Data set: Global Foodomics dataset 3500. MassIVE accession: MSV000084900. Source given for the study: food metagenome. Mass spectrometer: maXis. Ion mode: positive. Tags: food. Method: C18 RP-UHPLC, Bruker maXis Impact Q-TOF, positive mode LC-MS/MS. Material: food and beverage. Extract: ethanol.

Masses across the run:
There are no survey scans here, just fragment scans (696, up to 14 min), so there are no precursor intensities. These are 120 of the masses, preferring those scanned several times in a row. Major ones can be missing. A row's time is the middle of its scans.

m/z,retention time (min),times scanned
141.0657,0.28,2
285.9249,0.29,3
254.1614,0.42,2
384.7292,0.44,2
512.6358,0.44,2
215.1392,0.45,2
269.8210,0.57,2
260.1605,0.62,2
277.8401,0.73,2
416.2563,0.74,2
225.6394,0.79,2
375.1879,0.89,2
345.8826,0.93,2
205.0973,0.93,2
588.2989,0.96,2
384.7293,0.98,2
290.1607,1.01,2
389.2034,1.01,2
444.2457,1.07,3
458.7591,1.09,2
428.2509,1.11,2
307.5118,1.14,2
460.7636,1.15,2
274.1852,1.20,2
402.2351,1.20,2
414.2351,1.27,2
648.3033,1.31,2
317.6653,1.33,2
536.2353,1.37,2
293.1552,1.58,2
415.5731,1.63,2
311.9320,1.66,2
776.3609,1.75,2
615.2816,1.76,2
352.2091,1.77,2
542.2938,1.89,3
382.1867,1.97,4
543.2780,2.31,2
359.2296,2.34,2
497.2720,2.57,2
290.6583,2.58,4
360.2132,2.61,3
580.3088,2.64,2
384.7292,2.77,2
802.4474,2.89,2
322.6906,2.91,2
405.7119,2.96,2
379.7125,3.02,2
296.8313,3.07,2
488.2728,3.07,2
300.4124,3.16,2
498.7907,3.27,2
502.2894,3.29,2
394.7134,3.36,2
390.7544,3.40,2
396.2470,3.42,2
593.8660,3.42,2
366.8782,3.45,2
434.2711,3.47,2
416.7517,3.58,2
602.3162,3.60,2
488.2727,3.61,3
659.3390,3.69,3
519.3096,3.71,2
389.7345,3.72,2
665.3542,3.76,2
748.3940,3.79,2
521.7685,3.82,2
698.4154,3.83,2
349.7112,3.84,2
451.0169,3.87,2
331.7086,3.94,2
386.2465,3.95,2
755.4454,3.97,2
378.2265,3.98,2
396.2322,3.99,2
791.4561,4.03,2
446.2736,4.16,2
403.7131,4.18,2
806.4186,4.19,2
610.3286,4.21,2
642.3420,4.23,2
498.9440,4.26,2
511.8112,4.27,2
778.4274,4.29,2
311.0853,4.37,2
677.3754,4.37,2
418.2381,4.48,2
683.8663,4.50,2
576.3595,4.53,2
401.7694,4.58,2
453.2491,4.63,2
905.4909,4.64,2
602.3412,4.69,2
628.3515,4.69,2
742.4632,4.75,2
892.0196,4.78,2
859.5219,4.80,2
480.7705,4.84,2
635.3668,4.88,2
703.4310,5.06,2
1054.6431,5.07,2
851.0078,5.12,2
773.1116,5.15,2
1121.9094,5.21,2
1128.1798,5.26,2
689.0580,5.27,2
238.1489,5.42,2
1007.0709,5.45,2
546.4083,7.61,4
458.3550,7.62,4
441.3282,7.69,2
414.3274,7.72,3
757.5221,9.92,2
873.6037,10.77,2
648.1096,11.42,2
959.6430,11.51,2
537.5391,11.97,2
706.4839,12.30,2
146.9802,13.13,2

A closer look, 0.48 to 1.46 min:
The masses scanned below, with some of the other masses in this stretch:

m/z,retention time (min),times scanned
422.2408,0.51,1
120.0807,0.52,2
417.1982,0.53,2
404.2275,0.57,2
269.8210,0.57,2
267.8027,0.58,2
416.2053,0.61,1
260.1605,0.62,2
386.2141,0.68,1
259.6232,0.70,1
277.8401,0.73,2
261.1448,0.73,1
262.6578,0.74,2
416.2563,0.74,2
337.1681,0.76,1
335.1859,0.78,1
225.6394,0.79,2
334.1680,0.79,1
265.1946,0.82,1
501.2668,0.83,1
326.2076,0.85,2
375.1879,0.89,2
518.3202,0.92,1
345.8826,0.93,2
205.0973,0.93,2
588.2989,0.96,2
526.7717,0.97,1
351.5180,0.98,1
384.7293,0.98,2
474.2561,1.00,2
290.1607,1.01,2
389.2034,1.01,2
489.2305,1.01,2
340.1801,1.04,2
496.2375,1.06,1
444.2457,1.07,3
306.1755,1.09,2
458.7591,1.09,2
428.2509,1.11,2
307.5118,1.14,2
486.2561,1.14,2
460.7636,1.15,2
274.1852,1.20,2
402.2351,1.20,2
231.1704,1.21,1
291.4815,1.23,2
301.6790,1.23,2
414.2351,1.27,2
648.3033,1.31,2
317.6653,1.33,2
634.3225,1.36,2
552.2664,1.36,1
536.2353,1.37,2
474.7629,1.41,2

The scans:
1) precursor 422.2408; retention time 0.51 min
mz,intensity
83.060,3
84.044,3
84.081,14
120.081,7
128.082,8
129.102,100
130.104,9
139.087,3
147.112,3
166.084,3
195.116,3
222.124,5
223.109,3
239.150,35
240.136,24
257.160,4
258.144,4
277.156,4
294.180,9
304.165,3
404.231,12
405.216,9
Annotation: [M+H]+ of C20H31N5O5; a weak lead is Gln-Lys-Phe, NCCCCC(NC(=O)C(N)CCC(N)=O)C(=O)NC(Cc1ccccc1)C(=O)O or something close to it. Confidence 0.61. Likely class: Polypeptides.
Fragment ions: 84.081 C5H10N+; 120.081 C8H10N+; 128.082 C5H10N3O+; 222.124 C11H16N3O2+; 239.150 C11H19N4O2+; 258.144 C11H20N3O4+; 294.180 C15H24N3O3+; 404.231 C20H30N5O4+

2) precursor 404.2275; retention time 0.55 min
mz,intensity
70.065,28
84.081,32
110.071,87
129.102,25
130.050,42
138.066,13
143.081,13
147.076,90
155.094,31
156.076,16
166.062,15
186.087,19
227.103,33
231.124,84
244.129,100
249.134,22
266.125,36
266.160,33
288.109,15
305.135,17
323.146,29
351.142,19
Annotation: Small ions: 156.076 C6H10N3O2+, 147.076 C5H11N2O3+, 143.081 C6H11N2O2+, 130.050 C5H8NO3+, 84.081 C5H10N+, 70.065 C4H8N+. Possible markers: 84.081 (lysine or pipecolate immonium), 70.065 (proline immonium).

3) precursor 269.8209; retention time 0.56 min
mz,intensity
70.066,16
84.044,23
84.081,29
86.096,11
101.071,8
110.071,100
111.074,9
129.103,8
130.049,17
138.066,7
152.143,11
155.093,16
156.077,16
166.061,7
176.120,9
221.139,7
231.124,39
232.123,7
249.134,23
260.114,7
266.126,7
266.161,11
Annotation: No confident match or formula.

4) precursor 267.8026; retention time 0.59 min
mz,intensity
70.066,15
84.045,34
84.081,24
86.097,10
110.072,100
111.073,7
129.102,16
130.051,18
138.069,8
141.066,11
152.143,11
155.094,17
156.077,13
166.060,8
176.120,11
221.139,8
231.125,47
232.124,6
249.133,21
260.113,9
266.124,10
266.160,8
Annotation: No annotation.

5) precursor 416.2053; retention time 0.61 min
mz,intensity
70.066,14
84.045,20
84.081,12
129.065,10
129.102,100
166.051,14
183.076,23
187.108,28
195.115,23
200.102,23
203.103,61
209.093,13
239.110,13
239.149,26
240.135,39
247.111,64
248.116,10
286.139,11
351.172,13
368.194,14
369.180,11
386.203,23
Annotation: Small ions: 129.065 C5H9N2O2+, 84.081 C5H10N+, 84.045 C4H6NO+, 70.066 C4H8N+. Possible markers: 84.045 (glutamate or glutamine fragment).

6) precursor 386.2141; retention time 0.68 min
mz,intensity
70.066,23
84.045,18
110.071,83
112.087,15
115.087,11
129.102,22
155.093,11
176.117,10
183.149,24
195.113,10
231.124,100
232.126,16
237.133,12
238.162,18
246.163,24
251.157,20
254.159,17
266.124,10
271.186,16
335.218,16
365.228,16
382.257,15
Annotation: Small ions: 115.087 C5H11N2O+, 84.045 C4H6NO+, 70.066 C4H8N+. Possible markers: 84.045 (glutamate or glutamine fragment), 70.066 (proline immonium).

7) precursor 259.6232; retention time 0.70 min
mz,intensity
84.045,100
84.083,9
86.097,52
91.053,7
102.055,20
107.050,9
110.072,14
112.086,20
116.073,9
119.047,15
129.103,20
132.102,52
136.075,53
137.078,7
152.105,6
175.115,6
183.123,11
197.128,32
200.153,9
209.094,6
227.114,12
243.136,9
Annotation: Unassigned.

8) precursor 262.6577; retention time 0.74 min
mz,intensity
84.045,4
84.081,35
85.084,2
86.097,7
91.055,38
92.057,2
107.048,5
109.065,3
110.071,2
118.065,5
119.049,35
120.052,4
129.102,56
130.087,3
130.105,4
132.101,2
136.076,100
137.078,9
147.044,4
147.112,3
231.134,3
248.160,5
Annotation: Unknown.

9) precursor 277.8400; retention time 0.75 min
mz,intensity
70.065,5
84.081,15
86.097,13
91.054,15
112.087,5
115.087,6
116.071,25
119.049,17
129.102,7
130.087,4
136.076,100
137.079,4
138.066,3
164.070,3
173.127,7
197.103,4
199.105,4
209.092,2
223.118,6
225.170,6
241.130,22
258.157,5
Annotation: No annotation.

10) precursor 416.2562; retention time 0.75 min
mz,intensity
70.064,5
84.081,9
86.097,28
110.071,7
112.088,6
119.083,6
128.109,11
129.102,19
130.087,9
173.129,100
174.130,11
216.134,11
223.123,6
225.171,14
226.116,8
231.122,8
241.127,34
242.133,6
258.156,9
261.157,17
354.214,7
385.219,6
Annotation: Small ions: 130.087 C6H12NO2+, 86.097 C5H12N+, 84.081 C5H10N+, 70.064 C4H8N+. Possible markers: 86.097 (leucine or isoleucine immonium).

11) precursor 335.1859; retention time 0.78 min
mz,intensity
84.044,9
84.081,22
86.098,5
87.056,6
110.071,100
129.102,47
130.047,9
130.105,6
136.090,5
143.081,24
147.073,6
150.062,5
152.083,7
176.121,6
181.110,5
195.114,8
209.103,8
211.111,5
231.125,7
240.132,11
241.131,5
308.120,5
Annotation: Small ions: 143.081 C6H11N2O2+, 110.071 C5H8N3+, 87.056 C3H7N2O+, 84.081 C5H10N+, 84.044 C4H6NO+. Possible markers: 110.071 (histidine immonium), 84.081 (lysine or pipecolate immonium).

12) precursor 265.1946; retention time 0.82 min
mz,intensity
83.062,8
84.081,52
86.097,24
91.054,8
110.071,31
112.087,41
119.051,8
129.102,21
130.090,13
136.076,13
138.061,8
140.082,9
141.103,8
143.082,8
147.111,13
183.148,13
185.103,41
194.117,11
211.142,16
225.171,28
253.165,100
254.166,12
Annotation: Small ions: 91.054 C7H7+, 86.097 C5H12N+. Possible markers: 86.097 (leucine or isoleucine immonium).

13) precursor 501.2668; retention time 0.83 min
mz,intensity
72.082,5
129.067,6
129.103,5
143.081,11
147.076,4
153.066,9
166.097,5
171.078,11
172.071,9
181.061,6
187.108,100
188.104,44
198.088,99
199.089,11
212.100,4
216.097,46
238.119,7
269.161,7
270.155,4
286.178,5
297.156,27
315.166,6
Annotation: Tentative composition C21H37N6O8+. Confidence 0.55.
Fragment ions: 143.081 C6H11N2O2+; 147.076 C5H11N2O3+; 153.066 C7H9N2O2+; 166.097 C8H12N3O+; 171.078 C10H9N3+•; 172.071 C6H10N3O3+; 181.061 C8H9N2O3+; 187.108 C8H15N2O3+; 198.088 C8H12N3O3+; 216.097 C8H14N3O4+; 238.119 C11H16N3O3+; 269.161 C12H21N4O3+; 315.166 C13H23N4O5+

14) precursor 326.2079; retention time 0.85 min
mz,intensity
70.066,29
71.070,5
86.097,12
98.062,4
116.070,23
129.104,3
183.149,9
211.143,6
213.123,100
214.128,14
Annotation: [M+H]+ of C16H27N3O4; a weak lead is Ile-Pro-Pro, CCC(C)C(N)C(=O)N1CCCC1C(=O)N1CCCC1C(=O)O or something close to it. Confidence 0.52. Likely class: Polypeptides.
Structure candidates for C16H27N3O4 [M+H]+, most likely first: Ile-Pro-Pro, CCC(C)C(N)C(=O)N1CCCC1C(=O)N1CCCC1C(=O)O: 0.34; Leu-Pro-Pro, CC(C)CC(N)C(=O)N1CCCC1C(=O)N1CCCC1C(=O)O: 0.30; other: 0.36
Fragment ions: 86.097 C5H12N+; 116.070 C5H10NO2+; 183.149 C10H19N2O+; 211.143 C11H19N2O2+; 213.123 C10H17N2O3+

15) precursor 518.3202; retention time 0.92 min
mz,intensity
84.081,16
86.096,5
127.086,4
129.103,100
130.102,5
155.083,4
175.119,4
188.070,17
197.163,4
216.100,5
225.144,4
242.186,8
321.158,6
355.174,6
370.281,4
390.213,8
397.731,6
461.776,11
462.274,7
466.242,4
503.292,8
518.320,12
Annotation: Small ions: 84.081 C5H10N+. Possible markers: 84.081 (lysine or pipecolate immonium).

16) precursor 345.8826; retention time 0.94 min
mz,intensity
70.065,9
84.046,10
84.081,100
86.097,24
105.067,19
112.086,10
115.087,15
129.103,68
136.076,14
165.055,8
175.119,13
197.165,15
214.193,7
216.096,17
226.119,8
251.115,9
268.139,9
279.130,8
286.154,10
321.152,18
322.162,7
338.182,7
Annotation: Small ions: 136.076 C8H10NO+, 115.087 C5H11N2O+, 112.086 C5H10N3+, 86.097 C5H12N+, 84.081 C5H10N+, 70.065 C4H8N+. Possible markers: 86.097 (leucine or isoleucine immonium), 84.081 (lysine or pipecolate immonium).

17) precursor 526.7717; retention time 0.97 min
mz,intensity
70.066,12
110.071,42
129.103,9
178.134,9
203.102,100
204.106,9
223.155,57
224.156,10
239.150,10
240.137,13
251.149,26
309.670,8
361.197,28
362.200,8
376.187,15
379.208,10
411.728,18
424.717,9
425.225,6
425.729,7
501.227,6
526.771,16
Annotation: Small ions: 70.066 C4H8N+.

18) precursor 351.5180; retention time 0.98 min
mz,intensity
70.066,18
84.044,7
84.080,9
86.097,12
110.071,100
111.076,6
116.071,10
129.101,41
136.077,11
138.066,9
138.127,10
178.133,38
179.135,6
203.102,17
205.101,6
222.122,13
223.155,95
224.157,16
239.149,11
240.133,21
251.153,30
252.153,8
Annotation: Small ions: 138.127 C9H16N+, 116.071 C5H10NO2+, 86.097 C5H12N+, 84.080 C5H10N+, 84.044 C4H6NO+, 70.066 C4H8N+. Possible markers: 70.066 (proline immonium).

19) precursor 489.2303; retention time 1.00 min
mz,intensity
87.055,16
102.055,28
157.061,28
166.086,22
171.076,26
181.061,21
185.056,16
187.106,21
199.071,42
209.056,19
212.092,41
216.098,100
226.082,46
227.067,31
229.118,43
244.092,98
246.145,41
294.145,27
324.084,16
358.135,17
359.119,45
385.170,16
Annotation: [M+H]+ of C19H32N6O9; a weak lead is CCC(C)C(NC(=O)C(CC(N)=O)NC(=O)C(CCC(=O)O)NC(=O)C(N)CC(N)=O)C(=O)O or something close to it. Confidence 0.52.
Structure candidates for C19H32N6O9 [M+H]+, most likely first: CCC(C)C(NC(=O)C(CC(N)=O)NC(=O)C(CCC(=O)O)NC(=O)C(N)CC(N)=O)C(=O)O: 0.25; CC(C)CC(NC(=O)C(CC(N)=O)NC(=O)C(CCC(=O)O)NC(=O)C(N)CC(N)=O)C(=O)O (in silico): 0.08; other: 0.67
Fragment ions: 87.055 C3H7N2O+; 102.055 C4H8NO2+; 157.061 C6H9N2O3+; 166.086 C9H12NO2+; 171.076 C7H11N2O3+; 181.061 C8H9N2O3+; 199.071 C8H11N2O4+; 216.098 C8H14N3O4+; 226.082 C9H12N3O4+; 244.092 C9H14N3O5+; 246.145 C10H20N3O4+; 294.145 C14H20N3O4+; 324.084 C15H16O8+•; 358.135 C13H20N5O7+; 359.119 C13H19N4O8+; 385.170 C16H25N4O7+

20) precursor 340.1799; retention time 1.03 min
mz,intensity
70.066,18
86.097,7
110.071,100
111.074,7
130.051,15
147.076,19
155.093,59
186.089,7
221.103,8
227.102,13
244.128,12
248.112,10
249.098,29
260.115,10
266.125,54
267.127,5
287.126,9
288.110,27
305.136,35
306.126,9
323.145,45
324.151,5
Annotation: Likely metal adduct ion. Confidence 0.62.

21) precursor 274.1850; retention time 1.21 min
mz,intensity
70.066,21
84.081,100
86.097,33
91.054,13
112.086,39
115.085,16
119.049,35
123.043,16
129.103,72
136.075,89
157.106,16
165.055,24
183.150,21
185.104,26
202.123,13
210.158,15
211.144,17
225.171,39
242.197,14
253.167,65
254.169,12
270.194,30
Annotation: Small ions: 112.086 C5H10N3+, 86.097 C5H12N+, 84.081 C5H10N+. Possible markers: 86.097 (leucine or isoleucine immonium), 84.081 (lysine or pipecolate immonium).

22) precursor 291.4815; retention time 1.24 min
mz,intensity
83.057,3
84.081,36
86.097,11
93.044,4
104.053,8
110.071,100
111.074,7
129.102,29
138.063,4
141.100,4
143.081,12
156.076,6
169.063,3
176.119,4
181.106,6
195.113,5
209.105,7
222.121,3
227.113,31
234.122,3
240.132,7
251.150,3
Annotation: Small ions: 86.097 C5H12N+, 84.081 C5H10N+. Possible markers: 84.081 (lysine or pipecolate immonium).

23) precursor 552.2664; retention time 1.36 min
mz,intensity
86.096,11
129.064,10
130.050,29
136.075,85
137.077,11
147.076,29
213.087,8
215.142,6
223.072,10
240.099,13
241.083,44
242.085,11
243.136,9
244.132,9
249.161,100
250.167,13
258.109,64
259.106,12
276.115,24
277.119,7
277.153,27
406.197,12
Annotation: Ion C25H38N5O9+, likely [M+H]+ of C25H37N5O9; structure open. Confidence 0.99. Likely class: Polypeptides.
Structure candidates for C25H37N5O9 [M+H]+, most likely first: CC(C)CC(NC(=O)C(N)Cc1ccc(O)cc1)C(=O)NC(CCC(=O)O)C(=O)NC(CCC(N)=O)C(=O)O (in silico): 0.07; CCC(C)C(NC(=O)C(N)Cc1ccc(O)cc1)C(=O)NC(CCC(=O)O)C(=O)NC(CCC(N)=O)C(=O)O (in silico): 0.03; other: 0.90
Fragment ions: 86.096 C5H12N+; 130.050 C5H8NO3+; 136.075 C8H10NO+; 147.076 C5H11N2O3+; 213.087 C9H13N2O4+; 215.142 C15H19O+; 223.072 C10H11N2O4+; 241.083 C10H13N2O5+; 244.132 C15H18NO2+; 258.109 C10H16N3O5+; 276.115 C5H18N5O8+; 277.153 C15H21N2O3+; 406.197 C20H28N3O6+

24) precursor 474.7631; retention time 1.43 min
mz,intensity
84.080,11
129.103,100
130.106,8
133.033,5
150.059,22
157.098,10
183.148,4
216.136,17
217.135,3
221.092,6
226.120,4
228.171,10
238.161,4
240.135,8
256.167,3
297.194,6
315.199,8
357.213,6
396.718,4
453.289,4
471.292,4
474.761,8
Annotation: Small ions: 84.080 C5H10N+.

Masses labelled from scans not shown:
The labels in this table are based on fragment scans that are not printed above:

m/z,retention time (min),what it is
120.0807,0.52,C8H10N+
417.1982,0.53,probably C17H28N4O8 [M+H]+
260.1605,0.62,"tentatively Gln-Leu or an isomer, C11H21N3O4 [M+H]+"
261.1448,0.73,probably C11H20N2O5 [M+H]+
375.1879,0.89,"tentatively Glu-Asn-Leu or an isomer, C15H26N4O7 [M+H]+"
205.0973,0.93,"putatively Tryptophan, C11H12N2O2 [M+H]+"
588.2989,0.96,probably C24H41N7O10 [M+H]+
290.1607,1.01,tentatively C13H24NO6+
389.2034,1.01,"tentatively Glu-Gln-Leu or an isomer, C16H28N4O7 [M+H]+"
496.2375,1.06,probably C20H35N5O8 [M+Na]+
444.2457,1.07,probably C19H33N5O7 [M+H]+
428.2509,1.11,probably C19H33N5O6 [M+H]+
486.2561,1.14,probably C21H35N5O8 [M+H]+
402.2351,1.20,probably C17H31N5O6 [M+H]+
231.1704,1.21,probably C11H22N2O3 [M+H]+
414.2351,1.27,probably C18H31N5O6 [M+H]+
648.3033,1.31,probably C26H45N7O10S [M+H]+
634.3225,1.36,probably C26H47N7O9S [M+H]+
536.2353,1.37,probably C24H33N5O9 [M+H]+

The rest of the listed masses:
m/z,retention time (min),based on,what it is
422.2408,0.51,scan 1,"tentatively Gln-Lys-Phe or an isomer, C20H31N5O5 [M+H]+"
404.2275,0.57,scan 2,not assigned
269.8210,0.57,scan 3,not assigned
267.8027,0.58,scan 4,not assigned
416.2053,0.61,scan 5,not assigned
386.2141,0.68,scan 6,not assigned
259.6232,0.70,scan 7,not assigned
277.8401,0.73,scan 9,not assigned
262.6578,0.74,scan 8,not assigned
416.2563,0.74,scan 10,not assigned
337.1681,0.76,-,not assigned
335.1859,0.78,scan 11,not assigned
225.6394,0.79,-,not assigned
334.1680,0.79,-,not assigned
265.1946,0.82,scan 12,not assigned
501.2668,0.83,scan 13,tentatively C21H37N6O8+
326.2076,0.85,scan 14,"tentatively Ile-Pro-Pro or an isomer, C16H27N3O4 [M+H]+"
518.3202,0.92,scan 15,not assigned
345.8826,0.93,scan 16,not assigned
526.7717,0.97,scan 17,not assigned
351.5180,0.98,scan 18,not assigned
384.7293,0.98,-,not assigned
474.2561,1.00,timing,probably [M+H]+ of the molecule that gives 496.2375 (C20H35N5O8)
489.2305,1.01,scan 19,"tentatively CCC(C)C(NC(=O)C(CC(N)=O)NC(=O)C(CCC(=O)O)NC(=O)C(N)CC(N)=O)C(=O)O or an isomer, C19H32N6O9 [M+H]+"
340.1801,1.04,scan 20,probably a metal adduct ion
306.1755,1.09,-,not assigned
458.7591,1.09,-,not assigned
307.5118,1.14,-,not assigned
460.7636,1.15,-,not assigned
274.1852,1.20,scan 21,not assigned
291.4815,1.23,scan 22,not assigned
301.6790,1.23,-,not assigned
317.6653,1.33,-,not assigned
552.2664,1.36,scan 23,probably C25H37N5O9 [M+H]+
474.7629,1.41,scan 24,not assigned

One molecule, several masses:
- At 1.06 min, 2 masses probably come from one molecule, C20H35N5O8: 496.2375 [M+Na]+ and 474.2561 [M+H]+.